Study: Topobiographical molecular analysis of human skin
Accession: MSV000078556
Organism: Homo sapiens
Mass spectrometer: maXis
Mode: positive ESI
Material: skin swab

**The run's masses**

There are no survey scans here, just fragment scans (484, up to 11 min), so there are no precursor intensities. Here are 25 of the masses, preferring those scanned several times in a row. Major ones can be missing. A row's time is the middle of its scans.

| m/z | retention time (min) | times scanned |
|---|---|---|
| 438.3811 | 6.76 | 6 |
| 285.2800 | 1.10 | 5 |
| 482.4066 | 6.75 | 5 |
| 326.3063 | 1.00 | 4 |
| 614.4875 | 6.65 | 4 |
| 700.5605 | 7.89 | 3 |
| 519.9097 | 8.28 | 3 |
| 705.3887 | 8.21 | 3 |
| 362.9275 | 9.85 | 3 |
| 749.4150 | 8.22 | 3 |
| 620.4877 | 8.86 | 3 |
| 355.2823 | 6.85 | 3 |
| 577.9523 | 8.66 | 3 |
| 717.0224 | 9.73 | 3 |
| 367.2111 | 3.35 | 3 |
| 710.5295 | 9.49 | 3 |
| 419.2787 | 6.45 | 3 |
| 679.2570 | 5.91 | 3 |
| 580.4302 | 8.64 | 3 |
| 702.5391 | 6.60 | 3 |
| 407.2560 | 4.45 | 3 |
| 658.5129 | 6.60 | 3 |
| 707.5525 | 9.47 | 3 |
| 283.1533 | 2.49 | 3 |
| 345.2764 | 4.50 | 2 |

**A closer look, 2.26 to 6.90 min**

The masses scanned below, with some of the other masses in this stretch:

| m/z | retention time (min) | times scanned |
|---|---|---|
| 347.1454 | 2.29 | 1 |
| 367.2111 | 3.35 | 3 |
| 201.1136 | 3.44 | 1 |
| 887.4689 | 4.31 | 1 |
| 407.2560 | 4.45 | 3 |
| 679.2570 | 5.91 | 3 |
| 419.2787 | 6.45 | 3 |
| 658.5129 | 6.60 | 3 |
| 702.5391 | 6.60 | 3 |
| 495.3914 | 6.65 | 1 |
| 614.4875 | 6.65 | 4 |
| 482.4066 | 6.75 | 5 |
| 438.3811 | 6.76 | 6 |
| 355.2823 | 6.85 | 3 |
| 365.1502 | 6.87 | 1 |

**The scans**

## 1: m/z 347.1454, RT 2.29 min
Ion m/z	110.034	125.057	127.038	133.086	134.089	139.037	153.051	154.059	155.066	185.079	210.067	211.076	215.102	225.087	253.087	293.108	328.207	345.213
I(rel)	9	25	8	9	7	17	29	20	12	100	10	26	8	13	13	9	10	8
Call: Ion formula probably C19H23O6+. This scan alone may not settle the call. Confidence 0.79.
Annotated peaks:
- 253.087 = C16H13O3+
- 211.076 = C14H11O2+
- 185.079 = C9H13O4+
- 139.037 = C7H7O3+
- 133.086 = C6H13O3+
- 127.038 = C6H7O3+
- 125.057 = C7H9O2+

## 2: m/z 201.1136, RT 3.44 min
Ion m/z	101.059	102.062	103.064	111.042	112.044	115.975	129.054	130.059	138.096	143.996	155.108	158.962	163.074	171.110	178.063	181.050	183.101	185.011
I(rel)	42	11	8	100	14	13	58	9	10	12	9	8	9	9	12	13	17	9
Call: Ion formula probably C10H17O4+. This scan alone may not settle the call. Confidence 0.65.
Annotated peaks:
- 183.101 = C10H15O3+ loss of H2O
- 129.054 = C6H9O3+ loss of C4H8O
- 111.042 = C6H7O2+ loss of C4H10O2
- 101.059 = C5H9O2+
Ranked candidates for C10H16O4 [M+H]+:
- 1,6-dioxacyclododecane-7,12-dione, O=C1CCCCC(=O)OCCCCO1, p=0.14
- 3-methyl-1,5-dioxacycloundecane-6,11-dione, CC1COC(=O)CCCCC(=O)OC1, p=0.05
- other, p=0.81

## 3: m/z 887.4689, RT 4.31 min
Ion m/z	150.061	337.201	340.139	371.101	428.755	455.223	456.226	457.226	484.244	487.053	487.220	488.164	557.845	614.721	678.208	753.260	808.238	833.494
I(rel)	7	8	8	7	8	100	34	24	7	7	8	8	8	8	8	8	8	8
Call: Ion formula probably C42H72NaO18+.
Annotated peaks:
- 337.201 = C19H29O5+

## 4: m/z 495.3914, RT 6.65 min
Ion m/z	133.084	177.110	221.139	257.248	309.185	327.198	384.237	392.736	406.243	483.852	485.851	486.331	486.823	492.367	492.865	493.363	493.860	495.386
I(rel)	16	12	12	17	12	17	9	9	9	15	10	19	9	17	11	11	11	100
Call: Ion formula probably C26H55O8+.

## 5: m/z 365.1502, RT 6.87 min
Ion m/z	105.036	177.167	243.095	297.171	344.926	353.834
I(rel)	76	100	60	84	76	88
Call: Ion formula probably C19H22N2NaO4+. This ion alone may not settle the call.

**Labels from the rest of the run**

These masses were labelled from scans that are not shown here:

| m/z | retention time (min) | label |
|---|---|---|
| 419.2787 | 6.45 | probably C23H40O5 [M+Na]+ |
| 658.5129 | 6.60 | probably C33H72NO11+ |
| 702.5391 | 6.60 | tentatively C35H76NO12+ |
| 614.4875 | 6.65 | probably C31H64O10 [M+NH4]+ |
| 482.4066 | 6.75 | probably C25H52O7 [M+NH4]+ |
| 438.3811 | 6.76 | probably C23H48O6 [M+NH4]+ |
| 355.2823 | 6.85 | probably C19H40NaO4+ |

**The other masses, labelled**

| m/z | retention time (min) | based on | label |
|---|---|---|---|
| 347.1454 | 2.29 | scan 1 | tentatively C19H23O6+ |
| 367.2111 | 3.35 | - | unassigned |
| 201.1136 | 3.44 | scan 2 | tentatively C10H17O4+ |
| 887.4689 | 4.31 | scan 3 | tentatively C42H72NaO18+ |
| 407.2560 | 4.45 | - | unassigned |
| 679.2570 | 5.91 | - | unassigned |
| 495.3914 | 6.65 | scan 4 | tentatively C26H55O8+ |
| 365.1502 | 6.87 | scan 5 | tentatively C19H22N2NaO4+ |